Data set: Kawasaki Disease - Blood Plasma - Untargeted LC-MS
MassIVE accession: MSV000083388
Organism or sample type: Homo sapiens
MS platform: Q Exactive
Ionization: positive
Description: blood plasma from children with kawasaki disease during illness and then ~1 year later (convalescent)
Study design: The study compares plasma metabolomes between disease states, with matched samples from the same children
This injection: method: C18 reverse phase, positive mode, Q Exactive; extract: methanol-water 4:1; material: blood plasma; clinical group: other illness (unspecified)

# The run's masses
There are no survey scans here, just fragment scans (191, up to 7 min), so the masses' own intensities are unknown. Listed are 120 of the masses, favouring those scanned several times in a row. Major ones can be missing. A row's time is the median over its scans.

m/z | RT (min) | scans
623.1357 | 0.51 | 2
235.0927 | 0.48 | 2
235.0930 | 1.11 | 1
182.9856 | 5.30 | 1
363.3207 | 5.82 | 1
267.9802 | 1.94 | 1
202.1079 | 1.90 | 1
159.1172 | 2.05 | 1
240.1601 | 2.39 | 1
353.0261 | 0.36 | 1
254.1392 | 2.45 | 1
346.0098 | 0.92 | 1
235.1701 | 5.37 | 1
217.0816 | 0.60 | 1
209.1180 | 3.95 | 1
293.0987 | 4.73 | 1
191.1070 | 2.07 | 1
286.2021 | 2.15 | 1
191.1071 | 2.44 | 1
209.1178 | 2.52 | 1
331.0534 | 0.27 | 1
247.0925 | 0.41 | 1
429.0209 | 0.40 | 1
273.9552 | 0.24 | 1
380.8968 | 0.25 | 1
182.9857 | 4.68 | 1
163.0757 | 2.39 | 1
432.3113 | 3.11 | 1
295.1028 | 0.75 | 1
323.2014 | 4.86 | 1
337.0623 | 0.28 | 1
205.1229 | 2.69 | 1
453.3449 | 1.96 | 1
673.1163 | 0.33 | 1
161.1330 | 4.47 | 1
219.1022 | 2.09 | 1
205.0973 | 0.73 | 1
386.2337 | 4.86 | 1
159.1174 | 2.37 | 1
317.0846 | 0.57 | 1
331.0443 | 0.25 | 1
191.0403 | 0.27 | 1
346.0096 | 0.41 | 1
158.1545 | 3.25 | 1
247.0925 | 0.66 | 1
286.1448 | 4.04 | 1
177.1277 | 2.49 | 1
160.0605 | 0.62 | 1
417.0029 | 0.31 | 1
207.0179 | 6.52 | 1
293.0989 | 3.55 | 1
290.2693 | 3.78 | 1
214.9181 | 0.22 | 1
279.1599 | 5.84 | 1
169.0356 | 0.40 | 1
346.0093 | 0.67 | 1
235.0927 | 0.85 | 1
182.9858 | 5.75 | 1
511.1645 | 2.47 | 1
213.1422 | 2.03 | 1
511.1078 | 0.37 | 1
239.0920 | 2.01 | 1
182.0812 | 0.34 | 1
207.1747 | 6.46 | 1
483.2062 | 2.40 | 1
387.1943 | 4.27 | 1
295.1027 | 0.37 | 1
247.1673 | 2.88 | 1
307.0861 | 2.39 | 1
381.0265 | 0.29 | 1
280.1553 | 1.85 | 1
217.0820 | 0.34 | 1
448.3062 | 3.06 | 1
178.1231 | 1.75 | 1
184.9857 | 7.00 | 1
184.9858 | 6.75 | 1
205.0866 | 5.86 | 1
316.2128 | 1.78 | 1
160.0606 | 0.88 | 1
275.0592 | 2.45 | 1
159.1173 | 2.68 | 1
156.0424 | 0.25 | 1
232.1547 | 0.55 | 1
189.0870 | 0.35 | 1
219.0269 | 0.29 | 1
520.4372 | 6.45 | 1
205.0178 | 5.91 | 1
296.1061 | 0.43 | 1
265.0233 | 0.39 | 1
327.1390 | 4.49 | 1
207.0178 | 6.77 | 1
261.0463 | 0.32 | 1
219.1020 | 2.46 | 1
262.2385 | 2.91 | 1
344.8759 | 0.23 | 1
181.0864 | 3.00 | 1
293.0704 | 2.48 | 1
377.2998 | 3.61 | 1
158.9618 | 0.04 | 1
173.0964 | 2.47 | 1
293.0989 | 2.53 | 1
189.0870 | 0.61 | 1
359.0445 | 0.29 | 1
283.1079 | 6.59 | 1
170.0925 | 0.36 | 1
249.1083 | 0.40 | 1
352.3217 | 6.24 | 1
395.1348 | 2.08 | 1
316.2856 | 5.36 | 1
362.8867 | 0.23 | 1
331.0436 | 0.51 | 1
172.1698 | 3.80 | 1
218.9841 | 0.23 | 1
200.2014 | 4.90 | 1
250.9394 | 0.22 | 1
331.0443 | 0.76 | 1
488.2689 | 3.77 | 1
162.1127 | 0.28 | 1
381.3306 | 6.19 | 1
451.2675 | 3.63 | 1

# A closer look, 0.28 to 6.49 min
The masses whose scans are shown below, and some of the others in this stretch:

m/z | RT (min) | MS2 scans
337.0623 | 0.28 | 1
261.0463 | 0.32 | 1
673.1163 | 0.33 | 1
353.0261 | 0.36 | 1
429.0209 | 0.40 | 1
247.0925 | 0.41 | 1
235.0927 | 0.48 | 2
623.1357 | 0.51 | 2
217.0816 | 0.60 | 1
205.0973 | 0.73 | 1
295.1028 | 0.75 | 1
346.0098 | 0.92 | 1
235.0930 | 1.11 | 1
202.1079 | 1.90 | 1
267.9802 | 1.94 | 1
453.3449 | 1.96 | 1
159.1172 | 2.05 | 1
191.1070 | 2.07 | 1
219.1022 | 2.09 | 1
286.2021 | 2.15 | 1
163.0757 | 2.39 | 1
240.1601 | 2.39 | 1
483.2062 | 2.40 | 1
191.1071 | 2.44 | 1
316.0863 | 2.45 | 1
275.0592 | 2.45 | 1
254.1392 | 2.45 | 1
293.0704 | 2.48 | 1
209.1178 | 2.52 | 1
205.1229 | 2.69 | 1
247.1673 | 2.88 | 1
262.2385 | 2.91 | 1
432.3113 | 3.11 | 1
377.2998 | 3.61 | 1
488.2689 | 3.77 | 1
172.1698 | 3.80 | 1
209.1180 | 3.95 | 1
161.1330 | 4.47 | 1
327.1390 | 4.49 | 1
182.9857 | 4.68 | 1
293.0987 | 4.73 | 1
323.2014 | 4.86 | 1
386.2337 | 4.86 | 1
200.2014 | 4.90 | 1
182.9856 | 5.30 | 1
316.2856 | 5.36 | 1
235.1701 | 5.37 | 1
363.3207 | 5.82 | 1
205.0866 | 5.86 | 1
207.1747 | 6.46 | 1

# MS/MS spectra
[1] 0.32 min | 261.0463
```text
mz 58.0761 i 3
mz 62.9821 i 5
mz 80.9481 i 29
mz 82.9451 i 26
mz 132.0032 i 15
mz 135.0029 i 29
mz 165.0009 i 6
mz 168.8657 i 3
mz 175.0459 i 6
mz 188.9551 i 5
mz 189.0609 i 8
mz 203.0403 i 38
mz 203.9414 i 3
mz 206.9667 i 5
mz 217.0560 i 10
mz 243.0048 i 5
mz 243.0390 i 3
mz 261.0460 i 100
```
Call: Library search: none. No formula scored well. Losses from the precursor: CO2 to 217.0560, C3H2O3 to 175.0459, C5H7NO3 to 132.0032.

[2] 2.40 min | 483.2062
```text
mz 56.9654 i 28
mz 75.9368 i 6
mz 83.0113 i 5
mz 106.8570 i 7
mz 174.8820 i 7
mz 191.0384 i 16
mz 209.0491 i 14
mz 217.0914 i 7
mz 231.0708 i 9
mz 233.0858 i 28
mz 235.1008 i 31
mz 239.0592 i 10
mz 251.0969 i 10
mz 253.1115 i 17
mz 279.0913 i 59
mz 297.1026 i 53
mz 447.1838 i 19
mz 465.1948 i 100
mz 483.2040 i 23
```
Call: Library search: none. Tentative formulas, best first: C24H37O6P2+ 0.44. Losses from the precursor: H2O to 465.1948, 2 H2O to 447.1838.

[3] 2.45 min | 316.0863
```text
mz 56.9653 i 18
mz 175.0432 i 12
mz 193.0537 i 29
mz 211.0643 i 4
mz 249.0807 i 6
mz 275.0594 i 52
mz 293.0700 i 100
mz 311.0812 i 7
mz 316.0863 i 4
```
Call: Probably not a sample metabolite as such: calcium adduct ion, CaC15H18NO4+. (p = 0.67)

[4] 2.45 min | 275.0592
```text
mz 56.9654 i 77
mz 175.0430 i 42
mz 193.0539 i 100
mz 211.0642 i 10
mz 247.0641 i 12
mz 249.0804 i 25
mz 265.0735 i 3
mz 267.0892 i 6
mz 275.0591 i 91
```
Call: Probably not a sample metabolite as such: calcium adduct ion, CaC13H15O4+. (p = 0.83)

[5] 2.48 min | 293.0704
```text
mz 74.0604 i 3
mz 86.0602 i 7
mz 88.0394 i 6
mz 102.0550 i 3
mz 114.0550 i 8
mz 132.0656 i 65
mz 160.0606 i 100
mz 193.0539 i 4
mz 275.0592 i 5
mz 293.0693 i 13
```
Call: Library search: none. No formula scored well. Fragments with one fitting formula: 114.0550 C5H8NO2+, 88.0394 C3H6NO2+, 86.0602 C4H8NO+.

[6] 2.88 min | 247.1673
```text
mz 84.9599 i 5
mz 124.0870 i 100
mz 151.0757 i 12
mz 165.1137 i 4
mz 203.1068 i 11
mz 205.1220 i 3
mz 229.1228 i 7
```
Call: Ion formula C12H19N6+; adduct and structure open. A better scan would help confirm this. (p = 0.90).
Annotated peaks: 124.0870 = C6H10N3+ (loss of C6H9N3)

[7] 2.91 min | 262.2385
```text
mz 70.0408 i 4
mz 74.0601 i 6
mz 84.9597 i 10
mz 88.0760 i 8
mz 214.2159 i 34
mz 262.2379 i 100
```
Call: Best ion formula, uncertain: C14H32NO3+. (p = 0.52).
Annotated peaks: 262.2379 = C14H32NO3+ (precursor); 214.2159 = C13H28NO+ (loss of CH4O2); 88.0760 = C4H10NO+ (loss of C10H22O2); 74.0601 = C3H8NO+ (loss of C11H24O2)

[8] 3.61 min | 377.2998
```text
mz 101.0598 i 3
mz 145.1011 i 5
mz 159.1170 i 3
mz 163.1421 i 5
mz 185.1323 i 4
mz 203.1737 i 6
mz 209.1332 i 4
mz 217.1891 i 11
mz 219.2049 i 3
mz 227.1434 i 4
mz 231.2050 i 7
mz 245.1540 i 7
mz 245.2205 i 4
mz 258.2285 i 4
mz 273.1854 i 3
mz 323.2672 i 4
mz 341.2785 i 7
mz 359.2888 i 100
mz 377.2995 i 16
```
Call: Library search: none. Tentative formulas, best first: C19H41N2O5+ 0.23. Losses from the precursor: H2O to 359.2888.

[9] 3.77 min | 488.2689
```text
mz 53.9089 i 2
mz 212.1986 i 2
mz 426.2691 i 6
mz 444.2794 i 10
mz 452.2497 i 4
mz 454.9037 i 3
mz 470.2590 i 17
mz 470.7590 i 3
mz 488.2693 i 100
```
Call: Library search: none. Tentative formulas, best first: C20H42NO12+ 0.64. The first would be C20H41NO12 as [M+H]+. Under C20H42NO12+: assigned ions: 470.2590 C20H40NO11+, 452.2497 C20H38NO10+, 444.2794 C19H42NO10+, 426.2691 C19H40NO9+. Losses from the precursor: H2O to 470.2590, CO2 to 444.2794.

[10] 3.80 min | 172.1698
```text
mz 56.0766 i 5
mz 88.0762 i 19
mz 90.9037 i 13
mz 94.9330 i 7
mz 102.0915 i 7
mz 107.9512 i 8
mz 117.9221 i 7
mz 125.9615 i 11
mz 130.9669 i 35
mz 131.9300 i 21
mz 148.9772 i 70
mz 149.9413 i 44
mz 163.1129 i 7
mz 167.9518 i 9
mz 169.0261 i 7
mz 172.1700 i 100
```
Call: C10H22NO+; most likely C10H21NO as [M+H]+. No structure assigned. Much of the strong signal is not assigned to this ion.

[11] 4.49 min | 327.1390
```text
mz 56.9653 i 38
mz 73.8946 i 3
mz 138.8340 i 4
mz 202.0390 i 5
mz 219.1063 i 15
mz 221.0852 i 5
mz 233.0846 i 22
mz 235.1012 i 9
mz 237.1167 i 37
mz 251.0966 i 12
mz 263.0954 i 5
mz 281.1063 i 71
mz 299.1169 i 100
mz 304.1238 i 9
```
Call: Probably not a sample metabolite as such: calcium adduct ion, CaC17H23N2O2+. (p = 0.66)

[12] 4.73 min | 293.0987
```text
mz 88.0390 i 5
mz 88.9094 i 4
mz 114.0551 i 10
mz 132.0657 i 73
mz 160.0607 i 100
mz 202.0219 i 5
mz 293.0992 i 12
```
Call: [M+H]+ of C10H16N2O8; best candidate, uncertain: EDTA, O=C(O)CN(CCN(CC(=O)O)CC(=O)O)CC(=O)O. (p = 0.63). Class: Carboxylic acids and derivatives.
Chance of each structure for C10H16N2O8 [M+H]+: EDTA, O=C(O)CN(CCN(CC(=O)O)CC(=O)O)CC(=O)O: 63%; none of these: 37%
Annotated peaks: 293.0992 = C10H17N2O8+ (precursor); 160.0607 = C6H10NO4+ (loss of C4H7NO4); 132.0657 = C5H10NO3+ (loss of C5H7NO5); 114.0551 = C5H8NO2+ (loss of C5H9NO6); 88.0390 = C3H6NO2+

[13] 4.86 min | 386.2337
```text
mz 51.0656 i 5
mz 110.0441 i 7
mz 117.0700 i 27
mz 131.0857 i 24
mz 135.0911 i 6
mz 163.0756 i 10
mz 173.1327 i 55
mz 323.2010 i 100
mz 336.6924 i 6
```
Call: [M+NH4]+ of C23H28O4; best candidate, uncertain: CC(C(=O)O)c1ccc(CCCCCc2ccc(C(C)C(=O)O)cc2)cc1. (p = 0.53).
Chance of each structure for C23H28O4 [M+NH4]+: CC(C(=O)O)c1ccc(CCCCCc2ccc(C(C)C(=O)O)cc2)cc1: 53%; 2-[4-[7-[4-(carboxymethyl)phenyl]heptyl]phenyl]acetic acid, O=C(O)Cc1ccc(CCCCCCCc2ccc(CC(=O)O)cc2)cc1: 9%; CC(C(=O)O)c1ccc(CC(C)(C)Cc2ccc(C(C)C(=O)O)cc2)cc1: 5%; none of these: 33%
Annotated peaks: 323.2010 = C22H27O2+ (loss of CH5NO2); 173.1327 = C13H17+; 163.0756 = C10H11O2+; 131.0857 = C10H11+; 117.0700 = C9H9+

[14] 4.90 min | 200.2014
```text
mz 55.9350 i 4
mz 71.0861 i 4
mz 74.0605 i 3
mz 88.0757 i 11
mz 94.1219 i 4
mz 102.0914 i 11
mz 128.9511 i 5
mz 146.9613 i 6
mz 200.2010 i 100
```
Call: Tentatively Dodecanamide, CCCCCCCCCCCC(N)=O or a related isomer (C12H25NO, [M+H]+). A better scan would help confirm this. (p = 0.58).
Annotated peaks: 200.2010 = C12H26NO+ (precursor); 102.0914 = C5H12NO+ (loss of C7H14); 88.0757 = C4H10NO+ (loss of C8H16); 74.0605 = C3H8NO+ (loss of C9H18); 71.0861 = C5H11+ (loss of C7H15NO)

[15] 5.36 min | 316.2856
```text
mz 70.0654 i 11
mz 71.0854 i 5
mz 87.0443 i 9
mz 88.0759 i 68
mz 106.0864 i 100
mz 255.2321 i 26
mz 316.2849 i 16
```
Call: [M+H]+ of C18H37NO3; probably N,N-bis(2-hydroxyethyl)tetradecanamide, CCCCCCCCCCCCCC(=O)N(CCO)CCO or a near isomer. (p = 0.73). Class: Fatty Acyls.
Annotated peaks: 316.2849 = C18H38NO3+ (precursor); 255.2321 = C16H31O2+ (loss of C2H7NO); 106.0864 = C4H12NO2+; 88.0759 = C4H10NO+; 87.0443 = C4H7O2+; 71.0854 = C5H11+; 70.0654 = C4H8N+

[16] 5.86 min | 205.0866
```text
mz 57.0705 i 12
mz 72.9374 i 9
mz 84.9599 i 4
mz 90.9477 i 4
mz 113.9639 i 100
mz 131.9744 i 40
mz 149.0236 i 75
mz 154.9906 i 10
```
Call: Ion formula C12H13O3+; adduct and structure open. Much of the strong signal is not assigned to this ion.

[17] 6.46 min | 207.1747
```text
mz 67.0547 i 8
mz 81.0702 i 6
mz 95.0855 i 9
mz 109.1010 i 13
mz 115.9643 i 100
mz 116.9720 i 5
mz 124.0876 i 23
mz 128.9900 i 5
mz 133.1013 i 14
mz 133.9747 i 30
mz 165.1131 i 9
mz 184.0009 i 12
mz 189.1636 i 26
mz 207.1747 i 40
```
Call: C14H23O+; most likely C14H22O as [M+H]+. No structure assigned. Much of the strong signal is not assigned to this ion.

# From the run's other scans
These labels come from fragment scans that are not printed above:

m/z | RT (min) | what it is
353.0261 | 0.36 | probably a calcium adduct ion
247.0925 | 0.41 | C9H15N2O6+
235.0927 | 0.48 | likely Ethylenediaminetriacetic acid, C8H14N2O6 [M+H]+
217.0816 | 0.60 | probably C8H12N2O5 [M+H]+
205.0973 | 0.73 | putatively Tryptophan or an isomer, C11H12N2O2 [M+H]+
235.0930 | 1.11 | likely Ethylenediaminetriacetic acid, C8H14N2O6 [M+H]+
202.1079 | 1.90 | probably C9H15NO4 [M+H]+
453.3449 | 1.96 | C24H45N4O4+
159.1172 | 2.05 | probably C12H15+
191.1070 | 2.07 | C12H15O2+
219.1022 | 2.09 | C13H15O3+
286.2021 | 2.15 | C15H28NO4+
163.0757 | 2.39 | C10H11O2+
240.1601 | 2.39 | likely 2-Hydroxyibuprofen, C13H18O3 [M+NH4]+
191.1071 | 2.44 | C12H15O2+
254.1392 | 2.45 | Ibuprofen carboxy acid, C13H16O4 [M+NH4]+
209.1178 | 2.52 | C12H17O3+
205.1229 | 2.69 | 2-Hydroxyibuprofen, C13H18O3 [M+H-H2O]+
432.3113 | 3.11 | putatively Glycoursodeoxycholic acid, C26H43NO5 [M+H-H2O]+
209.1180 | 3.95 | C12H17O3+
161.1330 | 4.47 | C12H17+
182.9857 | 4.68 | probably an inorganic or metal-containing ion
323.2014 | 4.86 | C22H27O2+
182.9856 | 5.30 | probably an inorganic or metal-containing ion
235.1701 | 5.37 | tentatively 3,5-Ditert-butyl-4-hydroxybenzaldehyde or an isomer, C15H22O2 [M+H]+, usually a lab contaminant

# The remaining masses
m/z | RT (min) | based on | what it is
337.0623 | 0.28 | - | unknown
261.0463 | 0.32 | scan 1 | unknown
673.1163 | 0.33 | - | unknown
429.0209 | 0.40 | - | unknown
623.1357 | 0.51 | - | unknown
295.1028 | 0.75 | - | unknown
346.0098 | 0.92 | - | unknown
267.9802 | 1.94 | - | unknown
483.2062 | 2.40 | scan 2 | unknown
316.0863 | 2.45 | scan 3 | probably a calcium adduct ion
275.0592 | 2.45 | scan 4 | probably a calcium adduct ion
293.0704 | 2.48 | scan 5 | unknown
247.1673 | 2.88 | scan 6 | probably C12H19N6+
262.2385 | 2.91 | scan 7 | tentatively C14H32NO3+
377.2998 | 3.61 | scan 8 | unknown
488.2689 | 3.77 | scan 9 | unknown
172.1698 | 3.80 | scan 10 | probably C10H21NO [M+H]+ (the spectrum may be mixed)
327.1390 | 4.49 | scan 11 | probably a calcium adduct ion
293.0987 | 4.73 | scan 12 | tentatively EDTA, C10H16N2O8 [M+H]+, usually a lab contaminant
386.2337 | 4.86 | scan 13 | tentatively CC(C(=O)O)c1ccc(CCCCCc2ccc(C(C)C(=O)O)cc2)cc1, C23H28O4 [M+NH4]+
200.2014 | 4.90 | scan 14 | tentatively Dodecanamide or an isomer, C12H25NO [M+H]+, usually a lab contaminant
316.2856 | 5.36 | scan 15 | likely N,N-bis(2-hydroxyethyl)tetradecanamide or an isomer, C18H37NO3 [M+H]+, usually a lab contaminant
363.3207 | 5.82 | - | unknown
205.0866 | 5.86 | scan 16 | probably C12H13O3+ (the spectrum may be mixed)
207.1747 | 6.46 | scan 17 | probably C14H22O [M+H]+ (the spectrum may be mixed)